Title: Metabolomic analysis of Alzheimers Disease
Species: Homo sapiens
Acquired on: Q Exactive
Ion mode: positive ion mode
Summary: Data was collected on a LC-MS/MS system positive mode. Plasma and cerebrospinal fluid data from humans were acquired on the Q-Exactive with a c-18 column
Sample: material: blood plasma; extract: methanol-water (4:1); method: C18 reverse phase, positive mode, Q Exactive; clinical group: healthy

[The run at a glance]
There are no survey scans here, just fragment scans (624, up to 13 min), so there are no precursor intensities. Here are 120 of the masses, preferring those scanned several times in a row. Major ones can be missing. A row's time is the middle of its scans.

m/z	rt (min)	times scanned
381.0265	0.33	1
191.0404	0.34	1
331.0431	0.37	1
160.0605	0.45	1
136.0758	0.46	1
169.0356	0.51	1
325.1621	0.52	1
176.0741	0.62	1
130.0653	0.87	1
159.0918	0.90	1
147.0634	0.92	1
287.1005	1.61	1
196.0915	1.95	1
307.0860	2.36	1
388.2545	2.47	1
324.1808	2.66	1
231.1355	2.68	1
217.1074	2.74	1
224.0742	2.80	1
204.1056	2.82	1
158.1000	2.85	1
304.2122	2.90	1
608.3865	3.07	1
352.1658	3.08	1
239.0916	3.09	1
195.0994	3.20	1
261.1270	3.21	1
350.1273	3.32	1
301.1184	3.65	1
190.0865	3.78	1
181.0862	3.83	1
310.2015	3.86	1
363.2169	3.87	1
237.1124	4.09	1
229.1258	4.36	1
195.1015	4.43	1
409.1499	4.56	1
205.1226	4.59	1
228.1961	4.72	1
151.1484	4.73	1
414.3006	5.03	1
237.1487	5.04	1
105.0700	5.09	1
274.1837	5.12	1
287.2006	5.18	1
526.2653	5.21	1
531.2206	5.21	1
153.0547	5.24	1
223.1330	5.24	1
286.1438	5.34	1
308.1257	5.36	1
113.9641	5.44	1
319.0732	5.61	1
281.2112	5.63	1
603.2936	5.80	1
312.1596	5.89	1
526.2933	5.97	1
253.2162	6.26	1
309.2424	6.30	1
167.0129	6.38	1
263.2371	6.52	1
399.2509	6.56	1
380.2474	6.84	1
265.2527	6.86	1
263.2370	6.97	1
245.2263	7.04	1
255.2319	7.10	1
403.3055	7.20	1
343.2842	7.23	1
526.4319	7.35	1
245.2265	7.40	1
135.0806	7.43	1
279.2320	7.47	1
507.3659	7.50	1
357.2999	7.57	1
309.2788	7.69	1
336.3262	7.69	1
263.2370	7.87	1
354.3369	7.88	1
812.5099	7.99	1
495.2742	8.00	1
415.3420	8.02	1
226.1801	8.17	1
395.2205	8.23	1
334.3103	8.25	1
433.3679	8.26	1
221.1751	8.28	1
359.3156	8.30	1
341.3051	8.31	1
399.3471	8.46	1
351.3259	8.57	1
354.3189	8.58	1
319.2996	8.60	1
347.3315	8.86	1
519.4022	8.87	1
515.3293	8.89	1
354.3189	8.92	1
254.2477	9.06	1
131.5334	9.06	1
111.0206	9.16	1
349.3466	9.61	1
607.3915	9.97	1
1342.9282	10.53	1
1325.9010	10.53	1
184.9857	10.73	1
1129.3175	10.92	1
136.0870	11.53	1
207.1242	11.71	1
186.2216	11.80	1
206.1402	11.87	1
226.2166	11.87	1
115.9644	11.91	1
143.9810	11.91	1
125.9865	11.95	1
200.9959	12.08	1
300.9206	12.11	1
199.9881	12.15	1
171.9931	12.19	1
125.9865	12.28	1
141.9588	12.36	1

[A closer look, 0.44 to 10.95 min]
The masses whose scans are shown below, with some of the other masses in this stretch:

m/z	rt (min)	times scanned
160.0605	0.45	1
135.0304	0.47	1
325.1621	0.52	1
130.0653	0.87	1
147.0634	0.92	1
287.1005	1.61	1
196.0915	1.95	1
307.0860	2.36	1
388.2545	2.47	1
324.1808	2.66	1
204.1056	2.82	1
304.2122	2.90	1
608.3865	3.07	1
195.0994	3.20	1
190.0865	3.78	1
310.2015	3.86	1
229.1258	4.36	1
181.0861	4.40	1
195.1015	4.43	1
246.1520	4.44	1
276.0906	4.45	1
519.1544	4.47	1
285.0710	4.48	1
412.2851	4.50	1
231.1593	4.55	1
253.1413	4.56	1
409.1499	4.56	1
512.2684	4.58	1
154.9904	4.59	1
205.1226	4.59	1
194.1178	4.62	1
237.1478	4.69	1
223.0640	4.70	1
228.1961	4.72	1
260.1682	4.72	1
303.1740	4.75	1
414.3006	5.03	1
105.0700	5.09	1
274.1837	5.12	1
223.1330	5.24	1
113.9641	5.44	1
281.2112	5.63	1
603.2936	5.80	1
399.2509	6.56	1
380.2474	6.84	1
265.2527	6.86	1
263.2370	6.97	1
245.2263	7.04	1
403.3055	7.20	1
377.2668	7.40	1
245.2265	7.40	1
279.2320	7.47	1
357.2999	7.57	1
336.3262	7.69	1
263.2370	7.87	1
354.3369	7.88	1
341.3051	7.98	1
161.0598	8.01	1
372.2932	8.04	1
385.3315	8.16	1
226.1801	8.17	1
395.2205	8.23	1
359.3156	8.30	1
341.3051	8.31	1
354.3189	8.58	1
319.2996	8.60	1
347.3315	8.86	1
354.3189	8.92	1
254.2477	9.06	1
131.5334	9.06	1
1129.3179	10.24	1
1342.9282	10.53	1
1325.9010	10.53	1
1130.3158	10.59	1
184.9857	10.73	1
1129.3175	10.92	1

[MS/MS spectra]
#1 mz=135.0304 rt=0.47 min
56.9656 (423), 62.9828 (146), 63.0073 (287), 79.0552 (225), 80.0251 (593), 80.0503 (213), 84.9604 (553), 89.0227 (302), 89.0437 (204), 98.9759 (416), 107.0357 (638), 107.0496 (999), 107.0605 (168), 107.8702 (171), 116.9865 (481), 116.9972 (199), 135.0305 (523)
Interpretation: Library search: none. No confident formula. Mass differences fit CO to 107.0357. Low-mass fragments fit 107.0357 C4H3N4+, 80.0503 C5H6N+, 80.0251 C3H2N3+.

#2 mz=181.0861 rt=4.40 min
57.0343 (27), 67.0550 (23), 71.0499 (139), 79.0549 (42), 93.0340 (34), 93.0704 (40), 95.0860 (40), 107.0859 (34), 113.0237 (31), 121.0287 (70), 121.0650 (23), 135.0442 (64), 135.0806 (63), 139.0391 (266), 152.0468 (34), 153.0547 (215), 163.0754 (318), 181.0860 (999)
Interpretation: Ion C10H13O3+, likely [M+H]+ of C10H12O3; structure open.
Possible structures for C10H12O3 [M+H]+ (probability):
1-(2,4-Dihydroxyphenyl)-1-butanone, CCCC(=O)c1ccc(O)cc1O (7%)
4-hydroxy-6-[(E)-pent-1-enyl]pyran-2-one, CCCC=Cc1cc(O)cc(=O)o1 (5%)
none of these (88%)
Peaks:
57.0343 C3H5O+
67.0550 C5H7+
71.0499 C4H7O+
79.0549 C6H7+
93.0340 C6H5O+ (loss of C4H8O2)
93.0704 C7H9+ (loss of C3H4O3)
95.0860 C7H11+ (loss of C3H2O3)
107.0859 C8H11+ (loss of C2H2O3)
113.0237 C5H5O3+ (loss of C5H8)
121.0287 C7H5O2+ (loss of C3H8O)
121.0650 C8H9O+ (loss of C2H4O2)
135.0442 C8H7O2+ (loss of C2H6O)
135.0806 C9H11O+ (loss of CH2O2)
139.0391 C7H7O3+ (loss of C3H6)
152.0468 C8H8O3+•
153.0547 C8H9O3+ (loss of C2H4)
163.0754 C10H11O2+ (loss of H2O)
181.0860 C10H13O3+ (precursor)

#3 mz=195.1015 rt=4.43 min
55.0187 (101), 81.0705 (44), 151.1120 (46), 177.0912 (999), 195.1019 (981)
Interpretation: Ion C11H15O3+, likely [M+H]+ of C11H14O3; structure open.
Possible structures for C11H14O3 [M+H]+ (probability):
CCCc1cc(C)c(C=CC(=O)O)o1 (in silico) (9%)
Auxofuran, CCCc1coc2c1C(O)CCC2=O (7%)
none of these (84%)
Peaks:
55.0187 C3H3O+
81.0705 C6H9+
151.1120 C10H15O+ (loss of CO2)
177.0912 C11H13O2+ (loss of H2O)
195.1019 C11H15O3+ (precursor)

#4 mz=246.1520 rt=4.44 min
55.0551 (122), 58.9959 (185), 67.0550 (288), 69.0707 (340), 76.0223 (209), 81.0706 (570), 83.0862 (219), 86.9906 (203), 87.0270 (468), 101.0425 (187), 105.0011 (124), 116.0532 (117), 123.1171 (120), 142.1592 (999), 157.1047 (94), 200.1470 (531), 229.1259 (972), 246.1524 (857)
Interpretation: Likely 2-octyl-1,3-thiazolidine-4-carboxylic acid, CCCCCCCCC1NC(C(=O)O)CS1 (C12H23NO2S, [M+H]+). Class: Carboxylic acids and derivatives.
Possible structures for C12H23NO2S [M+H]+ (probability):
2-octyl-1,3-thiazolidine-4-carboxylic acid, CCCCCCCCC1NC(C(=O)O)CS1 (70%)
none of these (30%)
Peaks:
55.0551 C4H7+
58.9959 C2H3S+
67.0550 C5H7+
69.0707 C5H9+
76.0223 C2H6NS+
81.0706 C6H9+
83.0862 C6H11+
86.9906 C3H3OS+
87.0270 C4H7S+
101.0425 C5H9S+
105.0011 C3H5O2S+
116.0532 C5H10NS+
123.1171 C9H15+
142.1592 C9H20N+
157.1047 C9H17S+ (loss of C3H7NO2)
200.1470 C11H22NS+ (loss of CH2O2)
229.1259 C12H21O2S+ (loss of NH3)
246.1524 C12H24NO2S+ (precursor)

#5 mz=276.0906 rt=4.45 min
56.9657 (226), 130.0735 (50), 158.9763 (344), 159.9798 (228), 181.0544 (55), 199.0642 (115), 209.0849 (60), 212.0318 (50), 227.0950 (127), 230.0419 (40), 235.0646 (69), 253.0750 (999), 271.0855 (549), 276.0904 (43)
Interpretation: Reads as metal adduct ion.

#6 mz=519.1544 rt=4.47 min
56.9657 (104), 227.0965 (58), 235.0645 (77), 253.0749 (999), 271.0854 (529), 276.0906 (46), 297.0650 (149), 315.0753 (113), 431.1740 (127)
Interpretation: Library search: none. Formula candidates: C23H27N4O8S+, score 0.14.

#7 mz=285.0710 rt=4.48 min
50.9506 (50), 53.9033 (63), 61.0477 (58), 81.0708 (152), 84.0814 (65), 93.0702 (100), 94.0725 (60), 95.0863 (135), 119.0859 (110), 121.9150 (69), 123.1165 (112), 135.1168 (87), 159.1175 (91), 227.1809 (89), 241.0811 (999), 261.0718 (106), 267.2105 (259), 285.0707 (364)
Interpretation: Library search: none. No confident formula. Mass differences fit CO2 to 241.0811. Low-mass fragments fit 119.0859 C9H11+, 93.0702 C7H9+, 84.0814 C5H10N+.

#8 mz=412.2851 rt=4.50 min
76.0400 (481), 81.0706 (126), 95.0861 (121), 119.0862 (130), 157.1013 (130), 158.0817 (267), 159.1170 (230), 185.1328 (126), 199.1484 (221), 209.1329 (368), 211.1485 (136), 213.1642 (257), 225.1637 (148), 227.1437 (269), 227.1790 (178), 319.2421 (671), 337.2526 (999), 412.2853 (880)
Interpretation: Ion C26H38NO3+, likely [M+H-2H2O]+ of C26H41NO5; structure open.
Peaks:
76.0400 C2H6NO2+
81.0706 C6H9+
95.0861 C7H11+
119.0862 C9H11+
157.1013 C12H13+
158.0817 C7H12NO3+
159.1170 C12H15+
185.1328 C14H17+
199.1484 C15H19+
209.1329 C16H17+
211.1485 C16H19+
213.1642 C16H21+
225.1637 C17H21+
227.1437 C16H19O+
412.2853 C26H38NO3+ (precursor)

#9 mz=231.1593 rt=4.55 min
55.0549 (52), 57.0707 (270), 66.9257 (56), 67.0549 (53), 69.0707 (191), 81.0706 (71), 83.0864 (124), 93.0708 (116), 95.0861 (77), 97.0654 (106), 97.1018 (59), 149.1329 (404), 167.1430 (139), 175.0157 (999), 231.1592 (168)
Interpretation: The ion is C12H23O4+. Class: Fatty Acyls.
Peaks:
55.0549 C4H7+
57.0707 C4H9+
67.0549 C5H7+
69.0707 C5H9+
81.0706 C6H9+
83.0864 C6H11+
93.0708 C7H9+
95.0861 C7H11+
97.0654 C6H9O+
97.1018 C7H13+
149.1329 C11H17+
167.1430 C11H19O+ (loss of CH2O2 + H2O)
231.1592 C12H23O4+ (precursor)

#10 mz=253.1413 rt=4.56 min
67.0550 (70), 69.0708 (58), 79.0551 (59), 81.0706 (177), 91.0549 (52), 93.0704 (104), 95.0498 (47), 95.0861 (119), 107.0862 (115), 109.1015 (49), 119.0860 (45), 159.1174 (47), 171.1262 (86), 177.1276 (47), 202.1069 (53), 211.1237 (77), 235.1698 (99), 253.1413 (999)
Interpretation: Ion formula probably C12H22NaO4+.
Possible structures for C12H22O4 [M+Na]+ (probability):
Dodecanedioic acid, O=C(O)CCCCCCCCCCC(=O)O (21%)
none of these (79%)
Peaks:
67.0550 C5H7+
69.0708 C5H9+
79.0551 C6H7+
81.0706 C6H9+
91.0549 C7H7+
93.0704 C7H9+
95.0498 C6H7O+
95.0861 C7H11+
107.0862 C8H11+
109.1015 C8H13+
119.0860 C9H11+
159.1174 C12H15+
177.1276 C12H17O+
253.1413 C12H22NaO4+ (precursor)

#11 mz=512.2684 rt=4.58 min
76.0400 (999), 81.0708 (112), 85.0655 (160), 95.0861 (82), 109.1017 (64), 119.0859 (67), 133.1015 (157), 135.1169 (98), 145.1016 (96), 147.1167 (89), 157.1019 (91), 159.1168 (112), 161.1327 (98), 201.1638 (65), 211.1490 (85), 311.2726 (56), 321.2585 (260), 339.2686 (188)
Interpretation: Ion C26H42NO7S+, likely [M+H]+ of C26H41NO7S; structure open. Class: Steroids and steroid derivatives.
Possible structures (probability):
CC(CCC(=O)NCC(=O)O)C1CCC2C3CC=C4CC(OS(=O)(=O)O)CCC4(C)C3CCC12C as [M+H]+ (27%)
CC(CCC(=O)NCC(=O)O)C1CCC2C3C(O)CC4CC(OS(=O)(=O)O)CCC4(C)C3CCC12C as [M+H-H2O]+ (5%)
none of these (68%)
Peaks:
76.0400 C2H6NO2+
81.0708 C6H9+
85.0655 C5H9O+
95.0861 C7H11+
109.1017 C8H13+
119.0859 C9H11+
133.1015 C10H13+
135.1169 C10H15+
145.1016 C11H13+
147.1167 C11H15+
157.1019 C12H13+
159.1168 C12H15+
161.1327 C12H17+
201.1638 C15H21+
211.1490 C16H19+
321.2585 C24H33+
339.2686 C24H35O+

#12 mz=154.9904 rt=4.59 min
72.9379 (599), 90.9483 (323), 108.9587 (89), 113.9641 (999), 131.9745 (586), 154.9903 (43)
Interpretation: Reads as inorganic or metal-containing ion.

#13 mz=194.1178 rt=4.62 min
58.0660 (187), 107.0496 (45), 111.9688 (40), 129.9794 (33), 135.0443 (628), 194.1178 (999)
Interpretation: Tentatively (4-carboxyphenyl)methyl-trimethylazanium, C[N+](C)(C)Cc1ccc(C(=O)O)cc1 (C11H16NO2, [M]+).
Possible structures for C11H16NO2 [M]+ (probability):
(4-carboxyphenyl)methyl-trimethylazanium, C[N+](C)(C)Cc1ccc(C(=O)O)cc1 (58%)
(3-carboxyphenyl)methyl-trimethylazanium, C[N+](C)(C)Cc1cccc(C(=O)O)c1 (6%)
none of these (36%)
Peaks:
58.0660 C3H8N+
107.0496 C7H7O+ (loss of C4H9NO)
135.0443 C8H7O2+ (loss of C3H9N)
194.1178 C11H16NO2+ (precursor)

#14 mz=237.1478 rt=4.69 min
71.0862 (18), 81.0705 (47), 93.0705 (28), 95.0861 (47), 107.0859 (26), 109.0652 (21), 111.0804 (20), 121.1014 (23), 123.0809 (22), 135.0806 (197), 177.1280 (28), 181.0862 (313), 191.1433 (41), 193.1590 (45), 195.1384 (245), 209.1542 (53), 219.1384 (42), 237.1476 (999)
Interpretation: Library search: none. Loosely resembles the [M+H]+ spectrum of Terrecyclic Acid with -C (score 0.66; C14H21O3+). No confident formula. Mass differences fit CO to 209.1542, C2H2O to 195.1384, CO2 to 193.1590, C4H8 to 181.0862. Low-mass fragments fit 135.0806 C9H11O+, 123.0809 C8H11O+, 121.1014 C9H13+, 109.0652 C7H9O+, 107.0859 C8H11+, 95.0861 C7H11+, 93.0705 C7H9+, 81.0705 C6H9+, 71.0862 C5H11+.

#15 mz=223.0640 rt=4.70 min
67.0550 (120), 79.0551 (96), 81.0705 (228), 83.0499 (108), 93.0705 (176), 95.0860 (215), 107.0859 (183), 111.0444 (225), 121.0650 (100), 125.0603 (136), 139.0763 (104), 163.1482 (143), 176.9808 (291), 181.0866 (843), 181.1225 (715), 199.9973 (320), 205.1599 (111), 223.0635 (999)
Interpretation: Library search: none. No confident formula. Low-mass fragments fit 121.0650 C8H9O+, 107.0859 C8H11+, 95.0860 C7H11+, 93.0705 C7H9+, 83.0499 C5H7O+, 81.0705 C6H9+, 79.0551 C6H7+, 67.0550 C5H7+.

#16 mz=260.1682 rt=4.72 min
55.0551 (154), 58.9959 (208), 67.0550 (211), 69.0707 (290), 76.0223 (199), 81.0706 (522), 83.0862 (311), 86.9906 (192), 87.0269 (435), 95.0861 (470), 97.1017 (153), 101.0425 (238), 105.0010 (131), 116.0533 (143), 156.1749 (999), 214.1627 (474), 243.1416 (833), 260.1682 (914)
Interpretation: Tentatively 2-nonyl-1,3-thiazolidine-4-carboxylic acid, CCCCCCCCCC1NC(C(=O)O)CS1 (C13H25NO2S, [M+H]+). Class: Carboxylic acids and derivatives.
Possible structures for C13H25NO2S [M+H]+ (probability):
2-nonyl-1,3-thiazolidine-4-carboxylic acid, CCCCCCCCCC1NC(C(=O)O)CS1 (58%)
none of these (42%)
Peaks:
55.0551 C4H7+
58.9959 C2H3S+
67.0550 C5H7+
69.0707 C5H9+
76.0223 C2H6NS+
81.0706 C6H9+
83.0862 C6H11+
86.9906 C3H3OS+
87.0269 C4H7S+
95.0861 C7H11+
97.1017 C7H13+
101.0425 C5H9S+
105.0010 C3H5O2S+
116.0533 C5H10NS+
156.1749 C10H22N+
214.1627 C12H24NS+ (loss of CH2O2)
243.1416 C13H23O2S+ (loss of NH3)
260.1682 C13H26NO2S+ (precursor)

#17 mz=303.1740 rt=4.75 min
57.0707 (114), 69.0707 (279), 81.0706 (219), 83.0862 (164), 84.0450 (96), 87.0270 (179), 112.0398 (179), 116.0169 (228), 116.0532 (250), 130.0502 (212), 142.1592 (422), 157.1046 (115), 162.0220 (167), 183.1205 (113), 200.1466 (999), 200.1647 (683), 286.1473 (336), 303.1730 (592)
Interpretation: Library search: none. No confident formula. Mass differences fit NH3 to 286.1473. Low-mass fragments fit 142.1592 C9H20N+, 130.0502 C5H8NO3+, 112.0398 C5H6NO2+, 84.0450 C4H6NO+, 83.0862 C6H11+, 81.0706 C6H9+.

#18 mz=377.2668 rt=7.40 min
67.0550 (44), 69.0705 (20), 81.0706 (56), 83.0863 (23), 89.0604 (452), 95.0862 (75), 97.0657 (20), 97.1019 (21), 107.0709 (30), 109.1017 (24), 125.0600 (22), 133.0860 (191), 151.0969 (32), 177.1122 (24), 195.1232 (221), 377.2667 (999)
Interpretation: Ion formula probably C21H38NaO4+. This ion alone may not settle the call.
Peaks:
67.0550 C5H7+
69.0705 C5H9+
81.0706 C6H9+
83.0863 C6H11+
95.0862 C7H11+
97.0657 C6H9O+
97.1019 C7H13+
107.0709 C4H11O3+
109.1017 C8H13+
125.0600 C7H9O2+
151.0969 C6H15O4+
377.2667 C21H38NaO4+ (precursor)

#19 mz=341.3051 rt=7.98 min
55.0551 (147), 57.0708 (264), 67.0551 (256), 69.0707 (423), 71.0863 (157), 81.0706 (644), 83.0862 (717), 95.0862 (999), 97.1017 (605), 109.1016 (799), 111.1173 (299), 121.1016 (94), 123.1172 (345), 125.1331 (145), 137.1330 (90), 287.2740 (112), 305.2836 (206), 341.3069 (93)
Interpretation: The ion is C21H41O3+.
Possible structures for C21H40O3 [M+H]+ (probability):
(2-heptadec-8-enyl-1,3-dioxolan-4-yl)methanol, CCCCCCCCC=CCCCCCCCC1OCC(CO)O1 (14%)
none of these (86%)
Peaks:
55.0551 C4H7+
57.0708 C4H9+
67.0551 C5H7+
69.0707 C5H9+
71.0863 C5H11+
81.0706 C6H9+
83.0862 C6H11+
95.0862 C7H11+
97.1017 C7H13+
109.1016 C8H13+
111.1173 C8H15+
121.1016 C9H13+
123.1172 C9H15+
125.1331 C9H17+
137.1330 C10H17+
287.2740 C21H35+ (loss of 3 H2O)
341.3069 C21H41O3+ (precursor)

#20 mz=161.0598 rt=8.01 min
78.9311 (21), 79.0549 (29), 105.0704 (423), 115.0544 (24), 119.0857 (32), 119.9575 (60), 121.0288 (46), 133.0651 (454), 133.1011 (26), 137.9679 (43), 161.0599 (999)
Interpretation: The ion is C10H9O2+. Class: Benzofurans.
Peaks:
79.0549 C6H7+ (loss of C4H2O2)
105.0704 C8H9+ (loss of C2O2)
115.0544 C9H7+ (loss of CH2O2)
121.0288 C7H5O2+ (loss of C3H4)
133.0651 C9H9O+ (loss of CO)
161.0599 C10H9O2+ (precursor)

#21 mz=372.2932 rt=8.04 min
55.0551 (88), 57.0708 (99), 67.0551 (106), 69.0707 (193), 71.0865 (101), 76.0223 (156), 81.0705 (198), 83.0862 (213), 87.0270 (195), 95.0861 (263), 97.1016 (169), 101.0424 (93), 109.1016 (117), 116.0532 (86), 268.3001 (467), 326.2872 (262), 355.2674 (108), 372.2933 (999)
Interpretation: Ion C21H42NO2S+, likely [M+H]+ of C21H41NO2S; structure open. Class: Carboxylic acids and derivatives.
Possible structures for C21H41NO2S [M+H]+ (probability):
CCCCCCCCCCCCCCCCCC1NC(C(=O)O)CS1 (in silico) (20%)
none of these (80%)
Peaks:
55.0551 C4H7+
57.0708 C4H9+
67.0551 C5H7+
69.0707 C5H9+
71.0865 C5H11+
76.0223 C2H6NS+
81.0705 C6H9+
83.0862 C6H11+
87.0270 C4H7S+
95.0861 C7H11+
97.1016 C7H13+
101.0424 C5H9S+
109.1016 C8H13+
116.0532 C5H10NS+
268.3001 C18H38N+
355.2674 C21H39O2S+ (loss of NH3)
372.2933 C21H42NO2S+ (precursor)

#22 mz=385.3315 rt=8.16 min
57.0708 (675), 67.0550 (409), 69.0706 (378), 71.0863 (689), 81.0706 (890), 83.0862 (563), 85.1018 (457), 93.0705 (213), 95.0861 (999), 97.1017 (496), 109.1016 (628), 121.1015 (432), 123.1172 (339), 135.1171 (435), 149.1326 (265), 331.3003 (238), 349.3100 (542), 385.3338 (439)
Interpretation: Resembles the [M+H]+ spectrum of FA 22:1 (m/z 339.3258); the precursor differs by +CH2O2. Ion C23H45O4+, neutral C23H44O4. The formula is firmer than the structure.
Peaks:
57.0708 C4H9+
67.0550 C5H7+
69.0706 C5H9+
71.0863 C5H11+
81.0706 C6H9+
83.0862 C6H11+
85.1018 C6H13+
93.0705 C7H9+
95.0861 C7H11+
97.1017 C7H13+
109.1016 C8H13+
121.1015 C9H13+
123.1172 C9H15+
135.1171 C10H15+
149.1326 C11H17+
385.3338 C23H45O4+ (precursor)

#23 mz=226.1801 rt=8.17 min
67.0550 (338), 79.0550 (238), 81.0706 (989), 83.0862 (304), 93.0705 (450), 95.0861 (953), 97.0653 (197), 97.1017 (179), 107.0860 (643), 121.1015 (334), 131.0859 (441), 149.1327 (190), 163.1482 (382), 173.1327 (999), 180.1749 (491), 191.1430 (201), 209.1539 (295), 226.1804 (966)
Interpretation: Level 3: related to the [M+H-H2O]+ ion of Brassylic acid, O=C(O)CCCCCCCCCCCC(=O)O, with +HN -O (-0.9840 Da). That gives C13H24NO2+. Most simply O replaced by NH (such as acid to amide), position undetermined. The link is tentative.
Peaks:
79.0550 C6H7+
81.0706 C6H9+
83.0862 C6H11+
93.0705 C7H9+
95.0861 C7H11+
97.0653 C6H9O+
97.1017 C7H13+
107.0860 C8H11+
121.1015 C9H13+
131.0859 C10H11+
149.1327 C11H17+ (loss of C2H7NO2)
163.1482 C12H19+ (loss of CH5NO2)
173.1327 C13H17+ (loss of 2 H2O + NH3)
180.1749 C12H22N+ (loss of CH2O2)
191.1430 C13H19O+ (loss of H2O + NH3)
209.1539 C13H21O2+ (loss of NH3)
226.1804 C13H24NO2+ (precursor)

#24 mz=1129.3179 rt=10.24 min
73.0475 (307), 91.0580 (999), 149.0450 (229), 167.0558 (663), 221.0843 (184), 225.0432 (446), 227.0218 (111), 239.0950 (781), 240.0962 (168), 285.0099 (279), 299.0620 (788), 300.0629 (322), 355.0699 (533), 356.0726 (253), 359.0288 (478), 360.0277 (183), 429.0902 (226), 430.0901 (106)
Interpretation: Reads as siloxane background ion.

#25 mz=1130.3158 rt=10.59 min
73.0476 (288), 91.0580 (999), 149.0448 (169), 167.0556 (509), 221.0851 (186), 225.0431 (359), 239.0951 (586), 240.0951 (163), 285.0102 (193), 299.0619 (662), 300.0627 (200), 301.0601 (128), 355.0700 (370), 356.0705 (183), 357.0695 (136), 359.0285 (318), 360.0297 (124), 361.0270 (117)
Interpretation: Reads as siloxane background ion.

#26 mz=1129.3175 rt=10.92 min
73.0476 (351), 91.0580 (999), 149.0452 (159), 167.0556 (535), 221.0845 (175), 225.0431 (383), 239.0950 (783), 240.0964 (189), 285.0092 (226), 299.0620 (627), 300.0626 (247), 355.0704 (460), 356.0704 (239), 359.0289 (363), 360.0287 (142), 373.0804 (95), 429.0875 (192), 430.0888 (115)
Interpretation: Reads as siloxane background ion.

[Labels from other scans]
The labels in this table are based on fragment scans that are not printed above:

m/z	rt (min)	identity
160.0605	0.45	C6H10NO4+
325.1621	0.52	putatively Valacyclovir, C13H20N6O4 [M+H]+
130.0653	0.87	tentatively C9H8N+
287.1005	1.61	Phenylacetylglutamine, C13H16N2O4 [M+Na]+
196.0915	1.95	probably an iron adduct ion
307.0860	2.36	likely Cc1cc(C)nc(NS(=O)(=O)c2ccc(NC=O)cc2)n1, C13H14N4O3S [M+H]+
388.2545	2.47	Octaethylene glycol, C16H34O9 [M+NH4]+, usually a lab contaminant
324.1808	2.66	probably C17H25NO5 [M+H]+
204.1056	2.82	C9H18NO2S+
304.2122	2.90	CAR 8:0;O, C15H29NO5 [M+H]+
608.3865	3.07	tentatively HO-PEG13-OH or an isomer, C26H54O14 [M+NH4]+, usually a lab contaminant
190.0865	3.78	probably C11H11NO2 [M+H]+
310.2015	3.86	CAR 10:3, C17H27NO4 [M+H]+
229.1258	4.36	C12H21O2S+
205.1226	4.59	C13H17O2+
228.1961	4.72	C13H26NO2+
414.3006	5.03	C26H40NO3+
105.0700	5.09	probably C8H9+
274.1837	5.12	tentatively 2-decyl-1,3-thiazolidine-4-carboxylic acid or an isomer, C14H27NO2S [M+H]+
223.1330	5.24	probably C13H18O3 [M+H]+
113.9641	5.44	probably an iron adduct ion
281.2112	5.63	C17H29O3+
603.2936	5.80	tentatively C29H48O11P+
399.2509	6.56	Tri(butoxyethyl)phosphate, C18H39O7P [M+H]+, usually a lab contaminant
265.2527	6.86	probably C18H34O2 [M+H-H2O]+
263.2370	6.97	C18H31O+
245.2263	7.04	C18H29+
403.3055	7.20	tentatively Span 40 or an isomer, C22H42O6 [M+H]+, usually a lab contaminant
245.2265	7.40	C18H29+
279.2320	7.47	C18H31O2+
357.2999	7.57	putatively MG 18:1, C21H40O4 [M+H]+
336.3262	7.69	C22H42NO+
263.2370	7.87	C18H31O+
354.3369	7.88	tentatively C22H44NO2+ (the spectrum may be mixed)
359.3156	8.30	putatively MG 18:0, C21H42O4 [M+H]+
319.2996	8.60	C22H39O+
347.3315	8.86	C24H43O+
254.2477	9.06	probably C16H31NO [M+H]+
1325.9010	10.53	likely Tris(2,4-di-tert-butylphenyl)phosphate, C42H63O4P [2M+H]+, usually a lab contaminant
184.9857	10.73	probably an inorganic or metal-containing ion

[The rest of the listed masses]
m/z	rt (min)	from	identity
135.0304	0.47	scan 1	unlabelled
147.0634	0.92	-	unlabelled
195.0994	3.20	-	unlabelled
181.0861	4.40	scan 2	probably C10H12O3 [M+H]+
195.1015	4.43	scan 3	probably C11H14O3 [M+H]+
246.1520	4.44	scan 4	likely 2-octyl-1,3-thiazolidine-4-carboxylic acid, C12H23NO2S [M+H]+
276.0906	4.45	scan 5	probably a metal adduct ion
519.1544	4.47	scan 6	unlabelled
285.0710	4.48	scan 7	unlabelled
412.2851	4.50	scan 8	probably C26H41NO5 [M+H-2H2O]+
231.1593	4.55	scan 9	C12H23O4+
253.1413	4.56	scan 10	tentatively C12H22NaO4+
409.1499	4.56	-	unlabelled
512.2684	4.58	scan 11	probably C26H41NO7S [M+H]+
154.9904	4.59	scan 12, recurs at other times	probably an inorganic or metal-containing ion (perhaps background, or a peak's tail)
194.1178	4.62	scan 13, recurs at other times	tentatively (4-carboxyphenyl)methyl-trimethylazanium, C11H16NO2 [M]+, usually a lab contaminant (perhaps background, or a peak's tail)
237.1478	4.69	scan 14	unlabelled
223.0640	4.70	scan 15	unlabelled
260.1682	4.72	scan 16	tentatively 2-nonyl-1,3-thiazolidine-4-carboxylic acid, C13H25NO2S [M+H]+
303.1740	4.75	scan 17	unlabelled
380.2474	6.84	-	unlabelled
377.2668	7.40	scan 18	tentatively C21H38NaO4+
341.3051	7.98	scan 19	C21H41O3+
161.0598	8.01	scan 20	C10H9O2+
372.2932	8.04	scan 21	probably C21H41NO2S [M+H]+
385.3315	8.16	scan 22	probably C23H44O4 [M+H]+
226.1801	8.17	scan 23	C13H24NO2+
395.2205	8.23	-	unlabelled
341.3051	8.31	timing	probably [M+H-H2O]+ of the molecule that gives 359.3156 (putatively MG 18:0)
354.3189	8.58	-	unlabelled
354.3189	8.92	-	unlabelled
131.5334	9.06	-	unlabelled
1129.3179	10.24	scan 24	probably a siloxane background ion
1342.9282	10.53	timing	probably [2M+NH4]+ of the molecule that gives 1325.9010 (likely Tris(2,4-di-tert-butylphenyl)phosphate), usually a lab contaminant
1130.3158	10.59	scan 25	probably a siloxane background ion
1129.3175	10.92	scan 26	probably a siloxane background ion

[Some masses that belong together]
- At 8.30 min, 2 masses probably come from one molecule, putatively MG 18:0 (C21H42O4): 359.3156 [M+H]+ and 341.3051 [M+H-H2O]+.
- At 10.53 min, 2 masses probably come from one molecule, likely Tris(2,4-di-tert-butylphenyl)phosphate (C42H63O4P), usually a lab contaminant: 1325.9010 [2M+H]+ and 1342.9282 [2M+NH4]+.